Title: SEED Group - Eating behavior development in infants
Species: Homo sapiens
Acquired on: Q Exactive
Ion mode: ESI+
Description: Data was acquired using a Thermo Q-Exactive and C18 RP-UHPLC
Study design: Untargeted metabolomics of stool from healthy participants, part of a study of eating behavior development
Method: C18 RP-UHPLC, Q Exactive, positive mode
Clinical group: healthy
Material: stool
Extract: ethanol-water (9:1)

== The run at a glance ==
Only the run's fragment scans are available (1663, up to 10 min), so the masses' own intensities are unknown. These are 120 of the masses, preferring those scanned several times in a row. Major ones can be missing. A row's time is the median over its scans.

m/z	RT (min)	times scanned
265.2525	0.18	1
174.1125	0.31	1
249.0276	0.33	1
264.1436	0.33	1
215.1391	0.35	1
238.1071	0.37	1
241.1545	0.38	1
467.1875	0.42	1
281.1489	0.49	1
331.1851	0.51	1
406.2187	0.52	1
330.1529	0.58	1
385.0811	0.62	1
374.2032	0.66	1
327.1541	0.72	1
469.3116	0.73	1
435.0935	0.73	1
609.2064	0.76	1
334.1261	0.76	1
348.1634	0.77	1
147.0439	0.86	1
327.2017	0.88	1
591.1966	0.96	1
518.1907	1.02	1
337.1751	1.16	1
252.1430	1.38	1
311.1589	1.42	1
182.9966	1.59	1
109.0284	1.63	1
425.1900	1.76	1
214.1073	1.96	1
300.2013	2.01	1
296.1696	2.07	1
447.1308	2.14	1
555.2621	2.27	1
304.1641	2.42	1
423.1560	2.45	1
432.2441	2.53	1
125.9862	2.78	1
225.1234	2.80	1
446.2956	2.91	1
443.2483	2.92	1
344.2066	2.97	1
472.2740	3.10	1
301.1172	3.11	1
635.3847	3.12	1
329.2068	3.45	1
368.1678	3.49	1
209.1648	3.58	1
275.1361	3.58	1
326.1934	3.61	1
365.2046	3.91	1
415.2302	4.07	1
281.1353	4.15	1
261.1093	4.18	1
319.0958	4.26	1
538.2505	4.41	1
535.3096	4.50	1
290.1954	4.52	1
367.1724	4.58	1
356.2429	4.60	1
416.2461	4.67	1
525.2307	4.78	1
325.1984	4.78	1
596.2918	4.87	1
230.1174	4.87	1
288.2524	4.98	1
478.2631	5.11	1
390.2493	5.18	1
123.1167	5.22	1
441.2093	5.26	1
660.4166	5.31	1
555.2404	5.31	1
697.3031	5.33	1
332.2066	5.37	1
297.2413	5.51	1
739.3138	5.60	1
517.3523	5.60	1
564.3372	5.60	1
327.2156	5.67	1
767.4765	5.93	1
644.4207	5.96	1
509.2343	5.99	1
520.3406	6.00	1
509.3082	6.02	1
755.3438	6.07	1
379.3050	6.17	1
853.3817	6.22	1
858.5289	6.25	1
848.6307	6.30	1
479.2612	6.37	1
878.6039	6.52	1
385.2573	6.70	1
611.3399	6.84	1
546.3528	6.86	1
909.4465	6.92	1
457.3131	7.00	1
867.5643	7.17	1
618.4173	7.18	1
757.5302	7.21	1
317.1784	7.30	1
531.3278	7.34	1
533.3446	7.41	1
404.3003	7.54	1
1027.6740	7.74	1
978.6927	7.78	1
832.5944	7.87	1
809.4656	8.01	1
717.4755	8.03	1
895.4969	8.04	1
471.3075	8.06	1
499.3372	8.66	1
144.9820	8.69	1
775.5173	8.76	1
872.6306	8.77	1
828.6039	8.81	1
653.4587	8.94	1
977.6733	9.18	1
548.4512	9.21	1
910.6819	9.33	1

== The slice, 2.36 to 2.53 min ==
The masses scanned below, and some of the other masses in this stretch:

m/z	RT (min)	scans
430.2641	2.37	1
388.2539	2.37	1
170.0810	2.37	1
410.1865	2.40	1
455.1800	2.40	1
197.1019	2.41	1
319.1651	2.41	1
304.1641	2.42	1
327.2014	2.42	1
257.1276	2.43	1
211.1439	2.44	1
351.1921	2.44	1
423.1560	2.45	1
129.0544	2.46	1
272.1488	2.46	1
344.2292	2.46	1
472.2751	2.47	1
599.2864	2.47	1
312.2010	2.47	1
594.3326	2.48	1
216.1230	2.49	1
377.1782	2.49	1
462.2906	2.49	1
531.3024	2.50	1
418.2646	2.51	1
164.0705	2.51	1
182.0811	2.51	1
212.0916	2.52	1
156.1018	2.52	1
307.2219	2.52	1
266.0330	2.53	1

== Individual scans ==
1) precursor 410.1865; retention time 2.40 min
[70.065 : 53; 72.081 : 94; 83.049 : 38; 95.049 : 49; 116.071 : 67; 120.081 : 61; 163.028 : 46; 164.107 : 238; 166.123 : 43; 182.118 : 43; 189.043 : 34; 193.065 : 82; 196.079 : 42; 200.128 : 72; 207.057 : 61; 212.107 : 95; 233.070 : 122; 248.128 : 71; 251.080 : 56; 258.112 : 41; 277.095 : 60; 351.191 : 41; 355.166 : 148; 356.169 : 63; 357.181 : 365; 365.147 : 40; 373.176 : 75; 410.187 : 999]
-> Small ions: 166.123 C10H16NO+, 164.107 C10H14NO+, 120.081 C8H10N+, 116.071 C5H10NO2+, 95.049 C6H7O+, 83.049 C5H7O+, 72.081 C4H10N+, 70.065 C4H8N+. Possible markers: 120.081 (phenylalanine immonium).

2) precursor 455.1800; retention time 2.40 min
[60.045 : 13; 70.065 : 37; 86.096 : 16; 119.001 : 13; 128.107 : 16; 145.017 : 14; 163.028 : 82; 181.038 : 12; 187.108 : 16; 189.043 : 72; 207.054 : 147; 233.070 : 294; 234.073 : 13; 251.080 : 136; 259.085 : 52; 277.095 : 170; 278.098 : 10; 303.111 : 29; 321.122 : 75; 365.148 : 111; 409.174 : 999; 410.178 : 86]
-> Reads as metal adduct ion.

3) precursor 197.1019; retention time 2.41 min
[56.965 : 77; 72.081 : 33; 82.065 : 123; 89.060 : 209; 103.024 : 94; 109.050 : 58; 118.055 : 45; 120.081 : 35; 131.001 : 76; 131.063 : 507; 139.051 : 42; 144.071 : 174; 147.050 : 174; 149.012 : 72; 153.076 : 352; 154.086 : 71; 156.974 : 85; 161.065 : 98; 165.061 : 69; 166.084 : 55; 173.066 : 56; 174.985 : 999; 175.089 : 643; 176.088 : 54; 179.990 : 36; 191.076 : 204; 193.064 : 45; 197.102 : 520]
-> Small ions: 154.086 C8H12NO2+, 89.060 C4H9O2+, 82.065 C5H8N+. Possible markers: 89.060 (polyethylene glycol unit).

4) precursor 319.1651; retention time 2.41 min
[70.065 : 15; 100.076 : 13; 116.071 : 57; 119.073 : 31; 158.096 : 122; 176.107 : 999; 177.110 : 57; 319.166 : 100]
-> Ion C17H23N2O4+, likely [M+H]+ of C17H22N2O4; structure open. Likely class: Carboxylic acids and derivatives.
Peaks:
  319.166 precursor
  176.107 C11H14NO+
  158.096 C11H12N+
  116.071 C5H10NO2+

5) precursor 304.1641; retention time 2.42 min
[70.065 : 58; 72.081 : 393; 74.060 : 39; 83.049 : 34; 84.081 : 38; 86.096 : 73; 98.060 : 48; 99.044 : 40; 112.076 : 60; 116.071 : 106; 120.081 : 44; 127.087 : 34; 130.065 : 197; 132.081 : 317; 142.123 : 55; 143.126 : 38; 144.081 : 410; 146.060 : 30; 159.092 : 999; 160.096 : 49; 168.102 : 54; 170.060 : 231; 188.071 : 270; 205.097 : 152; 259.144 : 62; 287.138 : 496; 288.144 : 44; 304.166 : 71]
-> [M+H]+ of C16H21N3O3; probably Val-trp, CC(C)C(N)C(=O)NC(Cc1c[nH]c2ccccc12)C(=O)O or a near isomer. Likely class: Carboxylic acids and derivatives.
Peaks:
  304.166 precursor
  287.138 C16H19N2O3+ (NH3 lost)
  259.144 C15H19N2O2+ (CH3NO lost)
  205.097 C11H13N2O2+ (C5H9NO lost)
  188.071 C11H10NO2+
  170.060 C11H8NO+
  168.102 C9H14NO2+
  159.092 C10H11N2+
  144.081 C10H10N+
  142.123 C8H16NO+
  132.081 C9H10N+
  130.065 C9H8N+
  120.081 C8H10N+
  116.071 C5H10NO2+
  112.076 C6H10NO+
  99.044 C5H7O2+
  98.060 C5H8NO+
  86.096 C5H12N+
  72.081 C4H10N+
  70.065 C4H8N+

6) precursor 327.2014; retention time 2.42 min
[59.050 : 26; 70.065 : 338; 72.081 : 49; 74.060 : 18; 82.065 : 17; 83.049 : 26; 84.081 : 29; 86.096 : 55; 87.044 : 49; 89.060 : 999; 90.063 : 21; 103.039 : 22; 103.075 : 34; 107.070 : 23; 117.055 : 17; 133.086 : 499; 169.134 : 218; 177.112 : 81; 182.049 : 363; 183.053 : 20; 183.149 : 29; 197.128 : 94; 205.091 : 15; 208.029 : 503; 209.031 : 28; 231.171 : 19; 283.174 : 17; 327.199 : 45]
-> Small ions: 169.134 C9H17N2O+, 89.060 C4H9O2+, 86.096 C5H12N+, 70.065 C4H8N+. Possible markers: 89.060 (polyethylene glycol unit), 70.065 (proline immonium).

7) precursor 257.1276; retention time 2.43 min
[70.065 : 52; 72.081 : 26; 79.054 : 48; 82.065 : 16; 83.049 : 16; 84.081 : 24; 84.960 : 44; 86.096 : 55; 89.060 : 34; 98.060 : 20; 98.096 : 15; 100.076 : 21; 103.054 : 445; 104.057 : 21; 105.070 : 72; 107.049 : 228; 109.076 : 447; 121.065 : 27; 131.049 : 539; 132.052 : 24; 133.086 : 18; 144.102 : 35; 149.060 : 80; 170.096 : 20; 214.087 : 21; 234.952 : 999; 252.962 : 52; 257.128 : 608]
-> Best ion formula, uncertain: C15H17N2O2+. Another ion of the same compound would help confirm this.
Peaks:
  257.128 precursor
  149.060 C9H9O2+
  131.049 C9H7O+
  109.076 C6H9N2+
  107.049 C7H7O+
  105.070 C8H9+
  103.054 C8H7+
  86.096 C5H12N+
  79.054 C6H7+
  70.065 C4H8N+

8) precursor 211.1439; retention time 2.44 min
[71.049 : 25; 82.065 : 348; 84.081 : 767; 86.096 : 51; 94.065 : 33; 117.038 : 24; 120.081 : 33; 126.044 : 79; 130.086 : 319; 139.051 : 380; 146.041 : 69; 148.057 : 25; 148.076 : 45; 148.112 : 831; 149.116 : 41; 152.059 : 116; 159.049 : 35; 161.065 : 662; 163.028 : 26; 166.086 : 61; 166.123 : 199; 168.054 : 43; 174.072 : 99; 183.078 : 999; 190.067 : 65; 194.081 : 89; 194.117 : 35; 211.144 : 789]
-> Ion C11H19N2O2+, likely [M+H]+ of C11H18N2O2; structure open. Likely class: Carboxylic acids and derivatives.
Peaks:
  211.144 precursor
  166.123 C10H16NO+ (CH3NO lost)
  166.086 C9H12NO2+ (C2H7N lost)
  148.112 C10H14N+ (CH5NO2 lost)
  148.076 C9H10NO+
  130.086 C6H12NO2+ (C5H7N lost)
  86.096 C5H12N+
  84.081 C5H10N+
  82.065 C5H8N+

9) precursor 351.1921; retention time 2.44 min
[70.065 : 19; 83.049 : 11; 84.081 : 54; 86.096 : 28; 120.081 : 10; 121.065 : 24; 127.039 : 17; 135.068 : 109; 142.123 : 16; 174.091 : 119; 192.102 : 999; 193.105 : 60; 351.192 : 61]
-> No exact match. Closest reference: H-Tyr-Leu-OH, CC(C)CC(NC(=O)C(N)Cc1ccc(O)cc1)C(=O)O ([M+H]+ 295.1652), shifted by +56.0262 (+C3H4O). That gives C18H26N2O5 ([M+H]+). The link is tentative.
Peaks:
  351.192 precursor
  192.102 C11H14NO2+
  142.123 C8H16NO+
  121.065 C8H9O+
  120.081 C8H10N+
  86.096 C5H12N+
  84.081 C5H10N+
  70.065 C4H8N+

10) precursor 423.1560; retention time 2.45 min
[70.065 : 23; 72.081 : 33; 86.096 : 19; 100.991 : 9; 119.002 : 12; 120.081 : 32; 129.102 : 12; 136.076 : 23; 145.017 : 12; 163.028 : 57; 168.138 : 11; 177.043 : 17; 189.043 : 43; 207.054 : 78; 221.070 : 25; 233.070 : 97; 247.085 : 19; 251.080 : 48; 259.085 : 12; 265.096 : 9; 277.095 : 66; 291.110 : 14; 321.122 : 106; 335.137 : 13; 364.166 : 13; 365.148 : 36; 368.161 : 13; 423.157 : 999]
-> Small ions: 168.138 C10H18NO+, 136.076 C8H10NO+, 129.102 C6H13N2O+, 120.081 C8H10N+, 86.096 C5H12N+, 72.081 C4H10N+, 70.065 C4H8N+. Possible markers: 136.076 (tyrosine immonium), 120.081 (phenylalanine immonium), 86.096 (leucine or isoleucine immonium).

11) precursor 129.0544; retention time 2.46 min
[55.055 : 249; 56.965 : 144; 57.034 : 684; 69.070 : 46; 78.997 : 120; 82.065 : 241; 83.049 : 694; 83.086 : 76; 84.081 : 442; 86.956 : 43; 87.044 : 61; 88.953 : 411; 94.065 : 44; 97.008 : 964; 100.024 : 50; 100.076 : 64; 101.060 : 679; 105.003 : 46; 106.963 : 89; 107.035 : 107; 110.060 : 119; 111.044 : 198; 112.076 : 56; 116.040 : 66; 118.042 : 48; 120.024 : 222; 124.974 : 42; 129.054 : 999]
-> Neutral losses: H2O to 111.044, CO to 101.060, CH2O2 to 83.049, C2H2O3 to 55.055. Small ions: 111.044 C6H7O2+, 101.060 C5H9O2+, 87.044 C4H7O2+, 83.049 C5H7O+, 57.034 C3H5O+, 55.055 C4H7+.

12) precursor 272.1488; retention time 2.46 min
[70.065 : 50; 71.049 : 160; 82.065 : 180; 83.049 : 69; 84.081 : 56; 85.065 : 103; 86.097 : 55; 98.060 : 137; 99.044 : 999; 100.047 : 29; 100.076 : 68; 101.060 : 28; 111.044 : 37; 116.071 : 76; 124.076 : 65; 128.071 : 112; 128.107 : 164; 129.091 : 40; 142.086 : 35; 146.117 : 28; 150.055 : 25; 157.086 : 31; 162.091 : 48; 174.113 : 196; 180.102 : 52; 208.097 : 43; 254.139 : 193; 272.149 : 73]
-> Composition C13H22NO5+; not identified further. Likely class: Carboxylic acids and derivatives.
Peaks:
  272.149 precursor
  254.139 C13H20NO4+ (H2O lost)
  208.097 C11H14NO3+
  180.102 C10H14NO2+ (C3H8O3 lost)
  174.113 C8H16NO3+ (C5H6O2 lost)
  162.091 C10H12NO+
  128.107 C7H14NO+
  128.071 C6H10NO2+
  124.076 C7H10NO+
  116.071 C5H10NO2+
  100.076 C5H10NO+
  99.044 C5H7O2+
  98.060 C5H8NO+
  86.097 C5H12N+
  85.065 C5H9O+
  84.081 C5H10N+
  83.049 C5H7O+
  82.065 C5H8N+
  71.049 C4H7O+
  70.065 C4H8N+

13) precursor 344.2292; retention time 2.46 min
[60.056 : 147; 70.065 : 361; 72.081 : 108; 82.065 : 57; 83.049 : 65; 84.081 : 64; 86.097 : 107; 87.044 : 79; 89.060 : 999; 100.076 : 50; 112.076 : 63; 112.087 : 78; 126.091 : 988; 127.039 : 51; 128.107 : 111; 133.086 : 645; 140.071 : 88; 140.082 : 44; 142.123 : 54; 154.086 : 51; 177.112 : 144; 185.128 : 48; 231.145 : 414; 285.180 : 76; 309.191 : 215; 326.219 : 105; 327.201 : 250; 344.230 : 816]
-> Ion C15H30N5O4+, likely [M+H]+ of C15H29N5O4; structure open.
Structure candidates for C15H29N5O4 [M+H]+, most likely first:
  CCC(=O)NC(CCCNC(=N)N)C(=O)NC(CC(C)C)C(=O)O (in silico) 0.09
  CCC(=O)NC(CCCNC(=N)N)C(=O)NC(C(=O)O)C(C)CC (in silico) 0.04
  other 0.87
Peaks:
  344.230 precursor
  326.219 C15H28N5O3+ (H2O lost)
  309.191 C15H25N4O3+ (H2O + NH3 lost)
  231.145 C9H19N4O3+
  185.128 C9H17N2O2+
  154.086 C8H12NO2+
  142.123 C8H16NO+
  140.082 C6H10N3O+
  140.071 C7H10NO2+
  128.107 C7H14NO+
  127.039 C6H7O3+
  126.091 C7H12NO+
  112.087 C5H10N3+
  112.076 C6H10NO+
  100.076 C5H10NO+
  87.044 C4H7O2+
  86.097 C5H12N+
  84.081 C5H10N+
  83.049 C5H7O+
  82.065 C5H8N+
  72.081 C4H10N+
  70.065 C4H8N+

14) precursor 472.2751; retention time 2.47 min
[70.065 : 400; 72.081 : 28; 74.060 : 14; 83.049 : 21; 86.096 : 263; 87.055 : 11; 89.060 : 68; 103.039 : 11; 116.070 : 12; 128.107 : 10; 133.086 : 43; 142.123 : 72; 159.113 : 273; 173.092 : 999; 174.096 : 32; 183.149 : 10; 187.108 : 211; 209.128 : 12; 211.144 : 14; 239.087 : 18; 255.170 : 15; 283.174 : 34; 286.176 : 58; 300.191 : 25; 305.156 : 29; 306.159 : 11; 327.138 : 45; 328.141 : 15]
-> Ion C21H38N5O7+, likely [M+H]+ of C21H37N5O7; structure open.
Peaks:
  286.176 C13H24N3O4+
  187.108 C8H15N2O3+
  173.092 C7H13N2O3+
  159.113 C7H15N2O2+
  142.123 C8H16NO+
  89.060 C4H9O2+
  86.096 C5H12N+
  70.065 C4H8N+

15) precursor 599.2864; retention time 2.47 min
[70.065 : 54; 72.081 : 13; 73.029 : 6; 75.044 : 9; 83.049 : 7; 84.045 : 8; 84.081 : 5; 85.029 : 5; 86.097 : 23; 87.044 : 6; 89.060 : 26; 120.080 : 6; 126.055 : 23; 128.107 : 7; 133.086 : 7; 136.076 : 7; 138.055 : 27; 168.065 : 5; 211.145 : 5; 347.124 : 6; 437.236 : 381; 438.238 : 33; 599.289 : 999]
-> Neutral losses: C6H10O5 to 437.236. Small ions: 138.055 C7H8NO2+, 126.055 C6H8NO2+, 89.060 C4H9O2+, 86.097 C5H12N+, 70.065 C4H8N+.

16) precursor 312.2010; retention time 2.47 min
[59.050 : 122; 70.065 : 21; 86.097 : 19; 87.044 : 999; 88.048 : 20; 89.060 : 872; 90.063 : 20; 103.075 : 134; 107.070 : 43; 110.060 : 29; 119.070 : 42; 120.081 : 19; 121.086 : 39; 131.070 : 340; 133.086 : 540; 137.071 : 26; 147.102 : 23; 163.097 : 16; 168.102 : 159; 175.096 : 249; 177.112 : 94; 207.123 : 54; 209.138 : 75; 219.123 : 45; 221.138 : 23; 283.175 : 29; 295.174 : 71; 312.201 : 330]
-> Ion C13H30NO7+, likely [M+NH4]+ of C13H26O7; structure open.
Structure candidates for C13H26O7 [M+NH4]+, most likely first:
  COCCOCCOCCOCCOCCC(=O)OC 0.29
  OCCOCCOCCOCCOCCOCC1CO1 0.04
  COCCOCCOCCOCCOCCOCC=O 0.04
  other 0.63
Peaks:
  312.201 precursor
  295.174 C13H27O7+ (NH3 lost)
  219.123 C10H19O5+
  209.138 C9H21O5+
  207.123 C9H19O5+
  177.112 C8H17O4+
  168.102 C9H14NO2+
  131.070 C6H11O3+
  119.070 C5H11O3+
  107.070 C4H11O3+
  103.075 C5H11O2+
  89.060 C4H9O2+
  87.044 C4H7O2+
  59.050 C3H7O+

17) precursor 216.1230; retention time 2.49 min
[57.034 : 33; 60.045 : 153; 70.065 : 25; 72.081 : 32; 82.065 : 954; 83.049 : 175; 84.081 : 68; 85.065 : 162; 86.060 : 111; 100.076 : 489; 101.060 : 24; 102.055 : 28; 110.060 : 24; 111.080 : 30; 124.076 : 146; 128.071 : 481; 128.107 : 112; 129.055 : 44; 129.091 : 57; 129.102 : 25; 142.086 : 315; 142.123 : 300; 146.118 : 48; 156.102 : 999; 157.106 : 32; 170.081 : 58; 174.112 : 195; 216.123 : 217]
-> Composition C10H18NO4+; not identified further. Likely class: Carboxylic acids and derivatives.
Peaks:
  216.123 precursor
  174.112 C8H16NO3+ (C2H2O lost)
  170.081 C8H12NO3+ (C2H6O lost)
  156.102 C8H14NO2+ (C2H4O2 lost)
  146.118 C7H16NO2+ (C3H2O2 lost)
  142.123 C8H16NO+ (C2H2O3 lost)
  142.086 C7H12NO2+ (C3H6O2 lost)
  129.091 C7H13O2+ (C3H5NO2 lost)
  129.055 C6H9O3+ (C4H9NO lost)
  128.107 C7H14NO+ (C3H4O3 lost)
  128.071 C6H10NO2+ (C4H8O2 lost)
  124.076 C7H10NO+ (C3H8O3 lost)
  100.076 C5H10NO+
  86.060 C4H8NO+
  85.065 C5H9O+
  84.081 C5H10N+
  83.049 C5H7O+
  82.065 C5H8N+
  60.045 C2H6NO+

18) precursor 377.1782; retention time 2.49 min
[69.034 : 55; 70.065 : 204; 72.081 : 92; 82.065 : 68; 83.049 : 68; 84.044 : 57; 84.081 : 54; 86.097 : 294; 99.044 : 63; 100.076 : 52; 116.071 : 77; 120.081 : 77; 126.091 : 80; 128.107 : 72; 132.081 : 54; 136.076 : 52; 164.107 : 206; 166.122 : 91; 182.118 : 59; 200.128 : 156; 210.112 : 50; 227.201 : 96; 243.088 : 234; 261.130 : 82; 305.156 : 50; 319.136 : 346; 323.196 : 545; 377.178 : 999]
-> Small ions: 164.107 C10H14NO+, 136.076 C8H10NO+, 132.081 C9H10N+, 128.107 C7H14NO+, 126.091 C7H12NO+, 120.081 C8H10N+, 116.071 C5H10NO2+, 100.076 C5H10NO+, 99.044 C5H7O2+, 86.097 C5H12N+, 84.081 C5H10N+, 84.044 C4H6NO+, 83.049 C5H7O+, 82.065 C5H8N+, 72.081 C4H10N+, 70.065 C4H8N+, 69.034 C4H5O+. Possible markers: 86.097 (leucine or isoleucine immonium), 70.065 (proline immonium).

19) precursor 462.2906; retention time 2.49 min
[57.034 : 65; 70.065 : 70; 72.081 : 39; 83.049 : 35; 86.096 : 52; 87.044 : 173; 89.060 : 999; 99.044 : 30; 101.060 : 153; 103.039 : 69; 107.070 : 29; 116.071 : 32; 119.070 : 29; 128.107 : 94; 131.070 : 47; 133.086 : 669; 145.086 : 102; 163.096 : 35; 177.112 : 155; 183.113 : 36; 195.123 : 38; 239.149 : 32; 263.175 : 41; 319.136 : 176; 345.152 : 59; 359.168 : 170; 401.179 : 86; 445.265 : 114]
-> Ion C19H44NO11+, likely [M+NH4]+ of C19H40O11; structure open.
Peaks:
  445.265 C19H41O11+ (NH3 lost)
  177.112 C8H17O4+
  145.086 C7H13O3+
  131.070 C6H11O3+
  103.039 C4H7O3+
  101.060 C5H9O2+
  89.060 C4H9O2+
  87.044 C4H7O2+
  57.034 C3H5O+

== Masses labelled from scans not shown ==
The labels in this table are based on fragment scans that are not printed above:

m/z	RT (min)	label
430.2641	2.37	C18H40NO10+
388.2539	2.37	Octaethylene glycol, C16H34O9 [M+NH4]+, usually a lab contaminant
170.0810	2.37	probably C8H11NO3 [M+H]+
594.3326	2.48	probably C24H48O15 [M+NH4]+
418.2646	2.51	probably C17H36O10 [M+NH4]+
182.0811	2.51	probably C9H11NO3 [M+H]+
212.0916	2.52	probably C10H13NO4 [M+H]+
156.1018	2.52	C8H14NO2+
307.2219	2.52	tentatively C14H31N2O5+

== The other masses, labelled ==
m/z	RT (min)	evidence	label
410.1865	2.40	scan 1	unlabelled
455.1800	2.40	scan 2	probably a metal adduct ion
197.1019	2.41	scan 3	unlabelled
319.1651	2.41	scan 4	probably C17H22N2O4 [M+H]+
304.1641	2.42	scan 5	likely Val-trp or an isomer, C16H21N3O3 [M+H]+
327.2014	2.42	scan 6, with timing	probably [M+H-NH3]+ of the molecule that gives 344.2292 (C15H29N5O4)
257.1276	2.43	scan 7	tentatively C15H17N2O2+
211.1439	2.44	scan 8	probably C11H18N2O2 [M+H]+
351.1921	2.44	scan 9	probably C18H26N2O5 [M+H]+
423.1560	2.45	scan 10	unlabelled
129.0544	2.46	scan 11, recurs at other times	unlabelled (perhaps background, or a peak's tail)
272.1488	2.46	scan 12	C13H22NO5+
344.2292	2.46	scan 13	probably C15H29N5O4 [M+H]+
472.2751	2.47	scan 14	probably C21H37N5O7 [M+H]+
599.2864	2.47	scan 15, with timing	probably [M+Na]+ of the molecule that gives 594.3326 (C24H48O15)
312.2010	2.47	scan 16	probably C13H26O7 [M+NH4]+
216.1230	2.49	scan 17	C10H18NO4+
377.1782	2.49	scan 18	unlabelled
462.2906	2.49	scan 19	probably C19H40O11 [M+NH4]+
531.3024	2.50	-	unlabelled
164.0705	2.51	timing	probably [M+H-H2O]+ of the molecule that gives 182.0811 (C9H11NO3)
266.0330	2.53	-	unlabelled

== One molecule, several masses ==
- At 2.46 min, 2 masses probably come from one molecule, C15H29N5O4: 344.2292 [M+H]+ and 327.2014 [M+H-NH3]+.
- At 2.48 min, 2 masses probably come from one molecule, C24H48O15: 594.3326 [M+NH4]+ and 599.2864 [M+Na]+.
- At 2.51 min, 2 masses probably come from one molecule, C9H11NO3: 182.0811 [M+H]+ and 164.0705 [M+H-H2O]+.